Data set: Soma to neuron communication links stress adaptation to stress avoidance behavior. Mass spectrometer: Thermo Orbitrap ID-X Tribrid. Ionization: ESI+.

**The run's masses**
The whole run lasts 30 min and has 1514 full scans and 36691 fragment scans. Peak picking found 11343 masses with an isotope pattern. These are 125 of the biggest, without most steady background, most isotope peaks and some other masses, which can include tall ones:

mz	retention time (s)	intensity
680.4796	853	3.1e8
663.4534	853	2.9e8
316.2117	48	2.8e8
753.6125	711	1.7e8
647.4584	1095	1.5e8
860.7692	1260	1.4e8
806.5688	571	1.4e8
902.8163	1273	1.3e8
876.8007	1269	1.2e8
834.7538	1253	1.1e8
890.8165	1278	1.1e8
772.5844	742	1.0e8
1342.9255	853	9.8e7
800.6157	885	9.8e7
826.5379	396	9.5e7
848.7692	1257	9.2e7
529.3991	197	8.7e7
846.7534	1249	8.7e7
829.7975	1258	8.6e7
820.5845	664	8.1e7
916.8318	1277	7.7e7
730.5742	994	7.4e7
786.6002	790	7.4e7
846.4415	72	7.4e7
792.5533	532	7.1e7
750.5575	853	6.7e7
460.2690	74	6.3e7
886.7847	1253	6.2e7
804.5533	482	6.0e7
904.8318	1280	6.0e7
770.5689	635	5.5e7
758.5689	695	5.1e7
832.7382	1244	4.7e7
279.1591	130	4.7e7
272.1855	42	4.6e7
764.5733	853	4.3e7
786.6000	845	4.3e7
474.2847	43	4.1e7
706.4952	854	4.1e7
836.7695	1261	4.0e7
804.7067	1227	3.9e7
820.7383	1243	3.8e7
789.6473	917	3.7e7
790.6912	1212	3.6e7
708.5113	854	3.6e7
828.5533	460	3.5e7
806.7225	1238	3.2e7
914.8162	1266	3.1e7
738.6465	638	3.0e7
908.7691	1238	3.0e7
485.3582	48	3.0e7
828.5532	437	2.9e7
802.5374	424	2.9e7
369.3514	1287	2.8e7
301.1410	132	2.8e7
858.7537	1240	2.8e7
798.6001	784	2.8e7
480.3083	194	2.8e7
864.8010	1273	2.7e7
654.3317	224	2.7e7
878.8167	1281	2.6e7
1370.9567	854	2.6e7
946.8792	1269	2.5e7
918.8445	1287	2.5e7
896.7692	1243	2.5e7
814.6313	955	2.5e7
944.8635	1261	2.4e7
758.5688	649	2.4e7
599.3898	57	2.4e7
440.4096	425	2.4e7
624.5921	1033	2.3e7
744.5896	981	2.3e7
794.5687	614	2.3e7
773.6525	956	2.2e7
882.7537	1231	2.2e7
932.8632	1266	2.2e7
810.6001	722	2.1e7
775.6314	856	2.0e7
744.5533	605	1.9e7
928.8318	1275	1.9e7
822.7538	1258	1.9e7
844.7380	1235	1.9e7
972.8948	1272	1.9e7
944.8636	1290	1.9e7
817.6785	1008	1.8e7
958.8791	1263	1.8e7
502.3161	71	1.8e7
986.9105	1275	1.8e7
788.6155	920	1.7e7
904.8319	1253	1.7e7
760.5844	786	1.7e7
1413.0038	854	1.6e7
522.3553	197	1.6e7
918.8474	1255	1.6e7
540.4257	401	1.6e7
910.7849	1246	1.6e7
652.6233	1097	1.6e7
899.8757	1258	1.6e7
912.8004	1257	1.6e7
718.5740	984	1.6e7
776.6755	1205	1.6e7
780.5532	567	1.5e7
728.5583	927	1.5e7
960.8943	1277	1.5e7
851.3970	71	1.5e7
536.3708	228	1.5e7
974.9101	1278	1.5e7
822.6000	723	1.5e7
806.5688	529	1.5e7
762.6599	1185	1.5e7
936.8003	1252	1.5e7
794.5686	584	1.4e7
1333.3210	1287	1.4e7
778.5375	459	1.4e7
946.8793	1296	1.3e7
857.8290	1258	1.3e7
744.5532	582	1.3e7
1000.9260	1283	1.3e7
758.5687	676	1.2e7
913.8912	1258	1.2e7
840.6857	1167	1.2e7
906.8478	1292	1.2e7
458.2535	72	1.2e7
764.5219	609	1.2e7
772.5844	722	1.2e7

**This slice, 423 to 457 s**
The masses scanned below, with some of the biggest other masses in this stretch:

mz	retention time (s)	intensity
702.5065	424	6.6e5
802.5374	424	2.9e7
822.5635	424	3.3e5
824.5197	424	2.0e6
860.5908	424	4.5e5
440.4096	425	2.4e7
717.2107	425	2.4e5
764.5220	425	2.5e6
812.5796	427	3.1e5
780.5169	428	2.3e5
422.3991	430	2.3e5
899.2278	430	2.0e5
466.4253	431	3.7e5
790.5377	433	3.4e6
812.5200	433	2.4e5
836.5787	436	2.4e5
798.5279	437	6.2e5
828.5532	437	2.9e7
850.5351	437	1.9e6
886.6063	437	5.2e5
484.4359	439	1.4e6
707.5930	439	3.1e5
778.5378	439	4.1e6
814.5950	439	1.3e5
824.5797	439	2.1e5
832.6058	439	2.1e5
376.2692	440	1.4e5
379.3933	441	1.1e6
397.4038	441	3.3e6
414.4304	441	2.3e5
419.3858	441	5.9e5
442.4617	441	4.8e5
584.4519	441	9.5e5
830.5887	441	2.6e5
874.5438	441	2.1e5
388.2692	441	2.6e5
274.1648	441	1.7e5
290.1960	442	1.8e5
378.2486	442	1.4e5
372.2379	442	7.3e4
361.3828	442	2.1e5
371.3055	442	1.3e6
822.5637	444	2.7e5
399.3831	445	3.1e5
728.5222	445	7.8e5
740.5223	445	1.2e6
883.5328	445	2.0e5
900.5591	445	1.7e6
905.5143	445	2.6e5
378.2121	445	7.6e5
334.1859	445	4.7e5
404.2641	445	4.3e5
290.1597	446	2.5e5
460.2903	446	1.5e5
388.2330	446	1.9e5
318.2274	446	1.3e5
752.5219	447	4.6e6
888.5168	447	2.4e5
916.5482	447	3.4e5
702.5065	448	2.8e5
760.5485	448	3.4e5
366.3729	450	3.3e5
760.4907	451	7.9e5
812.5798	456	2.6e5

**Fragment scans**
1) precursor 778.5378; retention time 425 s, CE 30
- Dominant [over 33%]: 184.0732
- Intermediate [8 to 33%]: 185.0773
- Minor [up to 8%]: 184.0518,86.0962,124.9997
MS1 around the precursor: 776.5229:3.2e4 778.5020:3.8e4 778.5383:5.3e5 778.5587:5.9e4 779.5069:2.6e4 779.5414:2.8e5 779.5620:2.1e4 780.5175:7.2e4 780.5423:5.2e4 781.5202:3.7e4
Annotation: Lipid: PC 36:6 (C44H76NO8P, [M+H]+). Sum composition; the individual chains are not resolved.
Annotated peaks:
- 184.0732 C5H15NO4P+

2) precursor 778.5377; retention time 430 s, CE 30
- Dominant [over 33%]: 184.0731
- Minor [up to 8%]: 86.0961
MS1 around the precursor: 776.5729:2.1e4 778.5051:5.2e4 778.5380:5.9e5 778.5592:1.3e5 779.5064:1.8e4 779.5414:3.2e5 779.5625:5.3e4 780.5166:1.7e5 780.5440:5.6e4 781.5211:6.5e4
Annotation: Level 3: PC 36:6 | C44H76NO8P | [M+H]+.
Annotated peaks:
- 184.0731 C5H15NO4P+

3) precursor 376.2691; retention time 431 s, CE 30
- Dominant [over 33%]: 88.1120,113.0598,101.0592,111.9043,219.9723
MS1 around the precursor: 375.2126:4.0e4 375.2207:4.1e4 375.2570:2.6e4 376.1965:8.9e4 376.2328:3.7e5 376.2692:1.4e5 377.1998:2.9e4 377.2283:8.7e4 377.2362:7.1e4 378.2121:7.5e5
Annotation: The ion is C19H38NO6+. (p = 0.92).
Annotated peaks:
- 113.0598 C6H9O2+
- 101.0592 C5H9O2+
- 88.1120 C5H14N+

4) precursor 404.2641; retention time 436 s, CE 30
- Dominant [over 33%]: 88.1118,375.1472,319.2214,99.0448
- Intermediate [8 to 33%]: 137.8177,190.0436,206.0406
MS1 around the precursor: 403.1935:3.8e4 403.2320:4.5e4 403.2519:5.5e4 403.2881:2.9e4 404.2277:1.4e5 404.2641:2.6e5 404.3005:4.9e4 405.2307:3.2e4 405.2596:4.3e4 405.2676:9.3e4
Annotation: Best ion formula, uncertain: C20H38NO7+. Another ion of the same compound would help confirm this.

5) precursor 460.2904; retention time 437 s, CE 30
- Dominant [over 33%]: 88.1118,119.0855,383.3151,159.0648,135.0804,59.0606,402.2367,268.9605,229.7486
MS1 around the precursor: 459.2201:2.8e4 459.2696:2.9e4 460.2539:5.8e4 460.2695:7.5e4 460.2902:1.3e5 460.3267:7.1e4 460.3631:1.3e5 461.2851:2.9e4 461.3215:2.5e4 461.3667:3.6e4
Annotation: Best ion formula, uncertain: C23H42NO8+. This spectrum alone may not be enough to confirm it. (p = 0.74) The spectrum may be mixed.
Annotated peaks:
- 159.0648 C7H11O4+
- 135.0804 C9H11O+
- 119.0855 C9H11+

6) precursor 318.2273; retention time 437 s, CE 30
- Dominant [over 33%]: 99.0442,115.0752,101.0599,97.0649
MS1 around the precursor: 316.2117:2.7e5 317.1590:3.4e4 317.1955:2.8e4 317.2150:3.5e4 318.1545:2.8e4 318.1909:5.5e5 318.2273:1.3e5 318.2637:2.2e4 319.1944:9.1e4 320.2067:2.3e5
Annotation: Best ion formula, uncertain: C16H32NO5+. This scan alone may not settle the call. (p = 0.82) The spectrum may be mixed.
Annotated peaks:
- 115.0752 C6H11O2+
- 101.0599 C5H9O2+
- 99.0442 C5H7O2+
- 97.0649 C6H9O+

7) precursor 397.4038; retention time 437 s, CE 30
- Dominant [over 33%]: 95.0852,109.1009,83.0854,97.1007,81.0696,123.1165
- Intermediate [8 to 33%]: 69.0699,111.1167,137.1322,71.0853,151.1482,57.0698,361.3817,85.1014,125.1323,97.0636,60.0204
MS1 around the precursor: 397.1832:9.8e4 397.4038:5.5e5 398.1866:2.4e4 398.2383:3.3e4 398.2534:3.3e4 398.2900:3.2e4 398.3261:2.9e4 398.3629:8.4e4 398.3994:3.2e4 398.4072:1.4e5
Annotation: The ion is C26H53O2+. (p = 1.00). Likely class: Fatty Acyls.
Annotated peaks:
- 361.3817 C26H49+ loss of 2 H2O
- 151.1482 C11H19+
- 137.1322 C10H17+
- 125.1323 C9H17+
- 123.1165 C9H15+
- 111.1167 C8H15+
- 109.1009 C8H13+
- 97.1007 C7H13+
- 97.0636 C6H9O+
- 95.0852 C7H11+
- 85.1014 C6H13+
- 83.0854 C6H11+
- 81.0696 C6H9+
- 71.0853 C5H11+
- 69.0699 C5H9+
- 57.0698 C4H9+

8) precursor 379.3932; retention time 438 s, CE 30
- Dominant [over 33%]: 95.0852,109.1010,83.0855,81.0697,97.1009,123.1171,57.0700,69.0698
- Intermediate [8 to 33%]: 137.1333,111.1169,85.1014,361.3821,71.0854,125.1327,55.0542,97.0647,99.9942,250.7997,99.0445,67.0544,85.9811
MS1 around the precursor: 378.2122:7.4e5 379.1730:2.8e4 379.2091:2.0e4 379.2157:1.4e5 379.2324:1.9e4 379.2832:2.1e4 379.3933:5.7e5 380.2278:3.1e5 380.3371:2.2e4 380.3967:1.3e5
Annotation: The ion is C26H51O+. (p = 0.95).
Annotated peaks:
- 361.3821 C26H49+ loss of H2O
- 125.1327 C9H17+
- 123.1171 C9H15+
- 111.1169 C8H15+
- 109.1010 C8H13+
- 97.1009 C7H13+
- 97.0647 C6H9O+
- 95.0852 C7H11+
- 85.1014 C6H13+
- 83.0855 C6H11+
- 81.0697 C6H9+
- 71.0854 C5H11+
- 69.0698 C5H9+
- 67.0544 C5H7+
- 57.0700 C4H9+
- 55.0542 C4H7+

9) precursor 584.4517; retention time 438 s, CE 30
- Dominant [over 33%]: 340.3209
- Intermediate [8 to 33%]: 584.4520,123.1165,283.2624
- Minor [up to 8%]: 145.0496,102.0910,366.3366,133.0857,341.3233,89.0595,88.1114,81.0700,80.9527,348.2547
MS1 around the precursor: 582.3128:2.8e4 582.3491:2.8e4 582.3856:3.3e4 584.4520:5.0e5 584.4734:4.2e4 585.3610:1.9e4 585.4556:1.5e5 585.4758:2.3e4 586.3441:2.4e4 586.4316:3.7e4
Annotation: The ion is C33H62NO7+. (p = 0.99). Likely class: Fatty Acyls.
Annotated peaks:
- 584.4520 C33H62NO7+ (precursor)
- 366.3366 C23H44NO2+
- 340.3209 C21H42NO2+
- 283.2624 C18H35O2+
- 145.0496 C6H9O4+
- 123.1165 C9H15+
- 102.0910 C5H12NO+

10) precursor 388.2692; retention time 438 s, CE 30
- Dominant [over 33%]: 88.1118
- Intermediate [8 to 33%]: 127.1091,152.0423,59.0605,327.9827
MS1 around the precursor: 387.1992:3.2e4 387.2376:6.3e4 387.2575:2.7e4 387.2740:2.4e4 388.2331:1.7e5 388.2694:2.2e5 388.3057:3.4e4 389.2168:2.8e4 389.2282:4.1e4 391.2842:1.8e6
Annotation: Best ion formula, uncertain: C20H38NO6+. This scan alone may not settle the call. (p = 0.88) The spectrum may be mixed.
Annotated peaks:
- 88.1118 C5H14N+

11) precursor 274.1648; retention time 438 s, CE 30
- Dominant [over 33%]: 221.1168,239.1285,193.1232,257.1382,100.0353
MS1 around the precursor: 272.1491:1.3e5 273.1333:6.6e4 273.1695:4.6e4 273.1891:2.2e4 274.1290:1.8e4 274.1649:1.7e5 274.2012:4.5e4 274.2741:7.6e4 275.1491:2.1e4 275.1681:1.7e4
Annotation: The ion is C13H24NO5+.

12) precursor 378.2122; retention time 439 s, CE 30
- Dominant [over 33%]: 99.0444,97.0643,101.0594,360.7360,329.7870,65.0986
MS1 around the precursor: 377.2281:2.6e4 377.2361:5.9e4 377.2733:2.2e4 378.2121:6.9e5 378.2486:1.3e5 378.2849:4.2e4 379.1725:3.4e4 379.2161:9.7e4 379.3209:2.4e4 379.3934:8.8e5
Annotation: The ion is C17H32NO8+. This scan alone may not settle the call. (p = 0.91).
Annotated peaks:
- 101.0594 C5H9O2+
- 99.0444 C5H7O2+
- 97.0643 C6H9O+
Structure candidates for C17H28O8 [M+NH4]+, most likely first:
- C(OCC(COCC1CO1)(COCC1CO1)COCC1CO1)C1CO1: 15%
- none of these: 85%

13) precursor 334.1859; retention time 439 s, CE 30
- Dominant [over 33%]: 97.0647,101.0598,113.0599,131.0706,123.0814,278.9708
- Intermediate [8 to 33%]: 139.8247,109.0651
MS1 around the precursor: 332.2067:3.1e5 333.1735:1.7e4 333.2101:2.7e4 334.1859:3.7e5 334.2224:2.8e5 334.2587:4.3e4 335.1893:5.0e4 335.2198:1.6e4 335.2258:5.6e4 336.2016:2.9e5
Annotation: C15H28NO7+; most likely C15H24O7 as [M+NH4]+. No structure assigned. (p = 0.77).
Annotated peaks:
- 131.0706 C6H11O3+
- 113.0599 C6H9O2+
- 109.0651 C7H9O+
- 101.0598 C5H9O2+
- 97.0647 C6H9O+

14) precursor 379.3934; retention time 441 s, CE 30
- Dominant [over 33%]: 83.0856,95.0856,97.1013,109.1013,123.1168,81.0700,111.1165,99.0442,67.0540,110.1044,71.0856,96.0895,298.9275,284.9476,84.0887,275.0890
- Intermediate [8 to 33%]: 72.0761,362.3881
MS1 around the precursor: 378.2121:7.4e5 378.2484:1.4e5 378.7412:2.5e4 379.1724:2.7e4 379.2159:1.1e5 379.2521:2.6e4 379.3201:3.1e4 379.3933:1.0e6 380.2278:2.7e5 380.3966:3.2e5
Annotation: Likely the lipid FOH 26:2 (C26H50O, [M+H]+). (p = 0.70).
Annotated peaks:
- 123.1168 C9H15+
- 111.1165 C8H15+
- 109.1013 C8H13+
- 97.1013 C7H13+
- 95.0856 C7H11+
- 83.0856 C6H11+
- 81.0700 C6H9+
- 71.0856 C5H11+
- 67.0540 C5H7+

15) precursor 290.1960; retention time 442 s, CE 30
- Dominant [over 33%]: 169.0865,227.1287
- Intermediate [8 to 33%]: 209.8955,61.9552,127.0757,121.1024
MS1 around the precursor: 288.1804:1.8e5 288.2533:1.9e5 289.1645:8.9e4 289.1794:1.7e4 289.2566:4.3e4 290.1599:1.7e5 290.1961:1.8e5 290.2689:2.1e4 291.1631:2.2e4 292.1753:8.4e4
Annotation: Best ion formula, uncertain: C14H28NO5+. This scan alone may not settle the call. Much of the strong signal is not assigned to this ion. The spectrum may be mixed.

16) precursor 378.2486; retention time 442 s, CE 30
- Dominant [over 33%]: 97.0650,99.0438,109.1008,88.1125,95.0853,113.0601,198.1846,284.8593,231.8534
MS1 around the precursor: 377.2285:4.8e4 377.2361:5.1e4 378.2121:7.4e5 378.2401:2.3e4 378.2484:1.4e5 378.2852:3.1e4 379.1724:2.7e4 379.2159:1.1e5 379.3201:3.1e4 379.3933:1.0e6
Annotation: Best ion formula, uncertain: C18H36NO7+. (p = 0.78) The spectrum may be mixed.
Annotated peaks:
- 198.1846 C12H24NO+ loss of C6H12O6
- 113.0601 C6H9O2+
- 109.1008 C8H13+
- 99.0438 C5H7O2+
- 97.0650 C6H9O+
- 95.0853 C7H11+
- 88.1125 C5H14N+

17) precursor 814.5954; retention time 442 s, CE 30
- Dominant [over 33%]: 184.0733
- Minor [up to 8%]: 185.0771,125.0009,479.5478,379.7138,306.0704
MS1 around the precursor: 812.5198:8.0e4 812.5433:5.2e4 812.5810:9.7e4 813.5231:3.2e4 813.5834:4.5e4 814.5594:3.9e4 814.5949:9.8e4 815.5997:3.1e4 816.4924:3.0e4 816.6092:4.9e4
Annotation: Best ion formula, uncertain: C45H85NO9P+. (p = 0.88). Likely class: Glycerophospholipids. This scan alone may not settle the call.
Annotated peaks:
- 184.0733 C5H15NO4P+

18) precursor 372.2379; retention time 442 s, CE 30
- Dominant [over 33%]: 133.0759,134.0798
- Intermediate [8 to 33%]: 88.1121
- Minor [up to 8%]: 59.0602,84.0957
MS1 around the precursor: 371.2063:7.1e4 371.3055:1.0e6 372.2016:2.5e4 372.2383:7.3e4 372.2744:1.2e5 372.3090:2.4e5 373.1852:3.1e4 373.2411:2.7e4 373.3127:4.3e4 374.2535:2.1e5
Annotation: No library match. Formula: undetermined. Low-mass fragments fit 133.0759 C8H9N2+, 88.1121 C5H14N+, 59.0602 C2H7N2+. The spectrum may be mixed.

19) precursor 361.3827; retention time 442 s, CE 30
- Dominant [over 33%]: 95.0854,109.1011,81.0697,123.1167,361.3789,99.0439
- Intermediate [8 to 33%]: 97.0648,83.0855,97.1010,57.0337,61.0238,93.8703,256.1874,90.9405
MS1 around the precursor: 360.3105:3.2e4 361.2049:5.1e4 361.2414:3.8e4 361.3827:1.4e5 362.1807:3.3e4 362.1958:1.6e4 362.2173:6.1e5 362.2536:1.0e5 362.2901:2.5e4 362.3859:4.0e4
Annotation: Elutes with scan 14, and the two masses fit one molecule, C26H50O, as [M+H]+ there and [M+H-H2O]+ here. That would make the ion C26H49+.
Annotated peaks:
- 361.3789 C26H49+ (precursor)
- 123.1167 C9H15+
- 109.1011 C8H13+
- 97.1010 C7H13+
- 95.0854 C7H11+
- 83.0855 C6H11+
- 81.0697 C6H9+

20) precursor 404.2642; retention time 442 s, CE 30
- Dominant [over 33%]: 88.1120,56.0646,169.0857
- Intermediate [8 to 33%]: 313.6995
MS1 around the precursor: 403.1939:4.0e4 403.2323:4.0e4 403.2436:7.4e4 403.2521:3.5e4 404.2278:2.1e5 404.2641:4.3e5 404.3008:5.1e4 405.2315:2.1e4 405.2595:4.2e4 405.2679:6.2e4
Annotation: Best ion formula, uncertain: C20H38NO7+. Another ion of the same compound would help confirm this. (p = 0.69).
Annotated peaks:
- 169.0857 C9H13O3+
- 88.1120 C5H14N+

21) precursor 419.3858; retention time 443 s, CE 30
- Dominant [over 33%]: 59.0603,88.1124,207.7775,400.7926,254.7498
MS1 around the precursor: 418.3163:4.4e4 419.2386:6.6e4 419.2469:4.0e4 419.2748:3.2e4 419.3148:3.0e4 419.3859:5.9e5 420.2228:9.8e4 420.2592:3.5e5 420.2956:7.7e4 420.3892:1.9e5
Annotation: The ion is C26H52NaO2+. Another ion of the same compound would help confirm this. Much of the strong signal is not assigned to this ion.

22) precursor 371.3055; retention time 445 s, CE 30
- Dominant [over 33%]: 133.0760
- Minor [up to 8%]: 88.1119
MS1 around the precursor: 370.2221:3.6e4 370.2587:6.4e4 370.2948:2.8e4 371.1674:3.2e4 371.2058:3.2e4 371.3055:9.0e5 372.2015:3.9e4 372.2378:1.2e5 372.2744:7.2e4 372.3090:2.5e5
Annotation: C24H39N2O+; most likely C24H38N2O as [M+H]+. No structure assigned. (p = 0.91).
Annotated peaks:
- 133.0760 C8H9N2+

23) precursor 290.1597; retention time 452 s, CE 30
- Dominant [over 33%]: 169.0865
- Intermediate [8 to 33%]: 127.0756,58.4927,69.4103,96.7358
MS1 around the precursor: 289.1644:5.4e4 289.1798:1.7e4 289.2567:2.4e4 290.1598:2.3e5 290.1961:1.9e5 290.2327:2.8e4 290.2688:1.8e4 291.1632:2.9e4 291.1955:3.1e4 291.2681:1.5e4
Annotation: The ion is C13H24NO6+. This scan alone may not settle the call. (p = 0.91) The spectrum may be mixed.
Annotated peaks:
- 169.0865 C9H13O3+ loss of C4H11NO3
- 127.0756 C7H11O2+ loss of C6H13NO4

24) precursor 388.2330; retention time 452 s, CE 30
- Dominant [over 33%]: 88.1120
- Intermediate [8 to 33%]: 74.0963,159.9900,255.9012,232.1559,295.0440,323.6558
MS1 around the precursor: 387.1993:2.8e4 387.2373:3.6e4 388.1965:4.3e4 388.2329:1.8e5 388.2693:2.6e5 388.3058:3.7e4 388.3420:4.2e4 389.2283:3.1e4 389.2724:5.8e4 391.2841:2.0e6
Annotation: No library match. Formula: undetermined. Low-mass fragments fit 88.1120 C5H14N+, 74.0963 C4H12N+. The spectrum may be mixed.

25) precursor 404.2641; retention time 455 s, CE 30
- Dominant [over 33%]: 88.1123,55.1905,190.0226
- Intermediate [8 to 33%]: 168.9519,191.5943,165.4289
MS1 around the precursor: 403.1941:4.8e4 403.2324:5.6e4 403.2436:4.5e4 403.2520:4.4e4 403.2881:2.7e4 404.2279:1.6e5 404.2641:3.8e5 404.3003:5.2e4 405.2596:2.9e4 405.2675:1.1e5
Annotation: Best ion formula, uncertain: C20H38NO7+. Another ion of the same compound would help confirm this. Much of the strong signal is not assigned to this ion.

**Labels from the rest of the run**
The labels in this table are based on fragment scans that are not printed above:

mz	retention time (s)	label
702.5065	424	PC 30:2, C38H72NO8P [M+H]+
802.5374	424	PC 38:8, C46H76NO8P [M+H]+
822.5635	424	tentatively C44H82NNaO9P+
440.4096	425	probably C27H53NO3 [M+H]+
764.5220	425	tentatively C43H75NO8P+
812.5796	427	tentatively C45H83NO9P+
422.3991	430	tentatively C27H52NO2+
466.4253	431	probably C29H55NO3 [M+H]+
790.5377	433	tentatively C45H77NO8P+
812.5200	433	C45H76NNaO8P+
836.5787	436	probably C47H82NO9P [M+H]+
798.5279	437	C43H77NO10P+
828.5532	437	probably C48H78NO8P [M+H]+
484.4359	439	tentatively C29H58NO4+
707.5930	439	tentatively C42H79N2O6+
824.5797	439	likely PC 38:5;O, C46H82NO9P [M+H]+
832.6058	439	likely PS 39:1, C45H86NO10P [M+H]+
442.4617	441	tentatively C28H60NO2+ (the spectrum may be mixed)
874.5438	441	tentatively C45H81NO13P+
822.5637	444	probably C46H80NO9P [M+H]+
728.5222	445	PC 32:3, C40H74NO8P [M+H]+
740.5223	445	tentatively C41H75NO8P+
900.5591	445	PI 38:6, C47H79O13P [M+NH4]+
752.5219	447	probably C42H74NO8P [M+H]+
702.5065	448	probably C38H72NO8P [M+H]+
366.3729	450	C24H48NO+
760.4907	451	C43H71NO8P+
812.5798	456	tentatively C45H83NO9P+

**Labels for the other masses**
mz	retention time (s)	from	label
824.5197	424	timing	probably [M+Na]+ of the molecule that gives 802.5374 (PC 38:8)
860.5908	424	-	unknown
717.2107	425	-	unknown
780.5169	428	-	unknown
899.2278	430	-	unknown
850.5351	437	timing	probably [M+Na]+ of the molecule that gives 828.5532 (C48H78NO8P)
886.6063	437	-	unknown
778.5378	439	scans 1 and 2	PC 36:6, C44H76NO8P [M+H]+
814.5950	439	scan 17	tentatively C45H85NO9P+
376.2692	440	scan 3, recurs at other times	C19H38NO6+ (perhaps background, or a peak's tail)
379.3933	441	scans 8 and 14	likely FOH 26:2, C26H50O [M+H]+
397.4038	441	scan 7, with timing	probably [M+H]+ of the molecule that gives 419.3858 (C26H52O2)
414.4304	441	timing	probably [M+NH4]+ of the molecule that gives 419.3858 (C26H52O2)
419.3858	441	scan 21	probably C26H52NaO2+ (the spectrum may be mixed), which with 397.4038 and 414.4304 fits [M+Na]+ of C26H52O2
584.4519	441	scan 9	C33H62NO7+
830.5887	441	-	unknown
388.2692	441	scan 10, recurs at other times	tentatively C20H38NO6+ (the spectrum may be mixed) (perhaps background, or a peak's tail)
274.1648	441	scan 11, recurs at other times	probably C13H24NO5+ (perhaps background, or a peak's tail)
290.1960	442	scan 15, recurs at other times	tentatively C14H28NO5+ (the spectrum may be mixed) (perhaps background, or a peak's tail)
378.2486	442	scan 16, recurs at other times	tentatively C18H36NO7+ (the spectrum may be mixed) (perhaps background, or a peak's tail)
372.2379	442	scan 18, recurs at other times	unknown (perhaps background, or a peak's tail)
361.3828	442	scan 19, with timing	probably [M+H-H2O]+ of the molecule that gives 379.3933 (likely FOH 26:2)
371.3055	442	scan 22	probably C24H38N2O [M+H]+
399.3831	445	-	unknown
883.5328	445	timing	probably [M+H]+ of the molecule that gives 900.5591 (PI 38:6)
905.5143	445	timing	probably [M+Na]+ of the molecule that gives 900.5591 (PI 38:6)
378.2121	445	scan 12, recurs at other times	probably C17H32NO8+ (perhaps background, or a peak's tail)
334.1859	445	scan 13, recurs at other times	probably C15H24O7 [M+NH4]+ (perhaps background, or a peak's tail)
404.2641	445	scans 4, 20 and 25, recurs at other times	tentatively C20H38NO7+ (perhaps background, or a peak's tail)
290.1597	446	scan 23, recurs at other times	probably C13H24NO6+ (the spectrum may be mixed) (perhaps background, or a peak's tail)
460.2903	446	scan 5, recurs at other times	tentatively C23H42NO8+ (the spectrum may be mixed) (perhaps background, or a peak's tail)
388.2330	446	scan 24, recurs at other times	unknown (perhaps background, or a peak's tail)
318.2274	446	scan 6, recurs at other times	tentatively C16H32NO5+ (the spectrum may be mixed) (perhaps background, or a peak's tail)
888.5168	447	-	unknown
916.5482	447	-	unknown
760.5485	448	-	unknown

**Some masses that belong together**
- At 424 s, 2 masses probably come from one molecule, PC 38:8 (C46H76NO8P): 802.5374 [M+H]+ and 824.5197 [M+Na]+.
- At 437 s, 2 masses probably come from one molecule, C48H78NO8P: 828.5532 [M+H]+ and 850.5351 [M+Na]+.
- At 441 s, 2 masses probably come from one molecule, likely FOH 26:2 (C26H50O): 379.3933 [M+H]+ and 361.3828 [M+H-H2O]+.
- At 441 s, 3 masses probably come from one molecule, C26H52O2: 419.3858 [M+Na]+, 397.4038 [M+H]+ and 414.4304 [M+NH4]+.
- At 445 s, 3 masses probably come from one molecule, PI 38:6 (C47H79O13P): 900.5591 [M+NH4]+, 883.5328 [M+H]+ and 905.5143 [M+Na]+.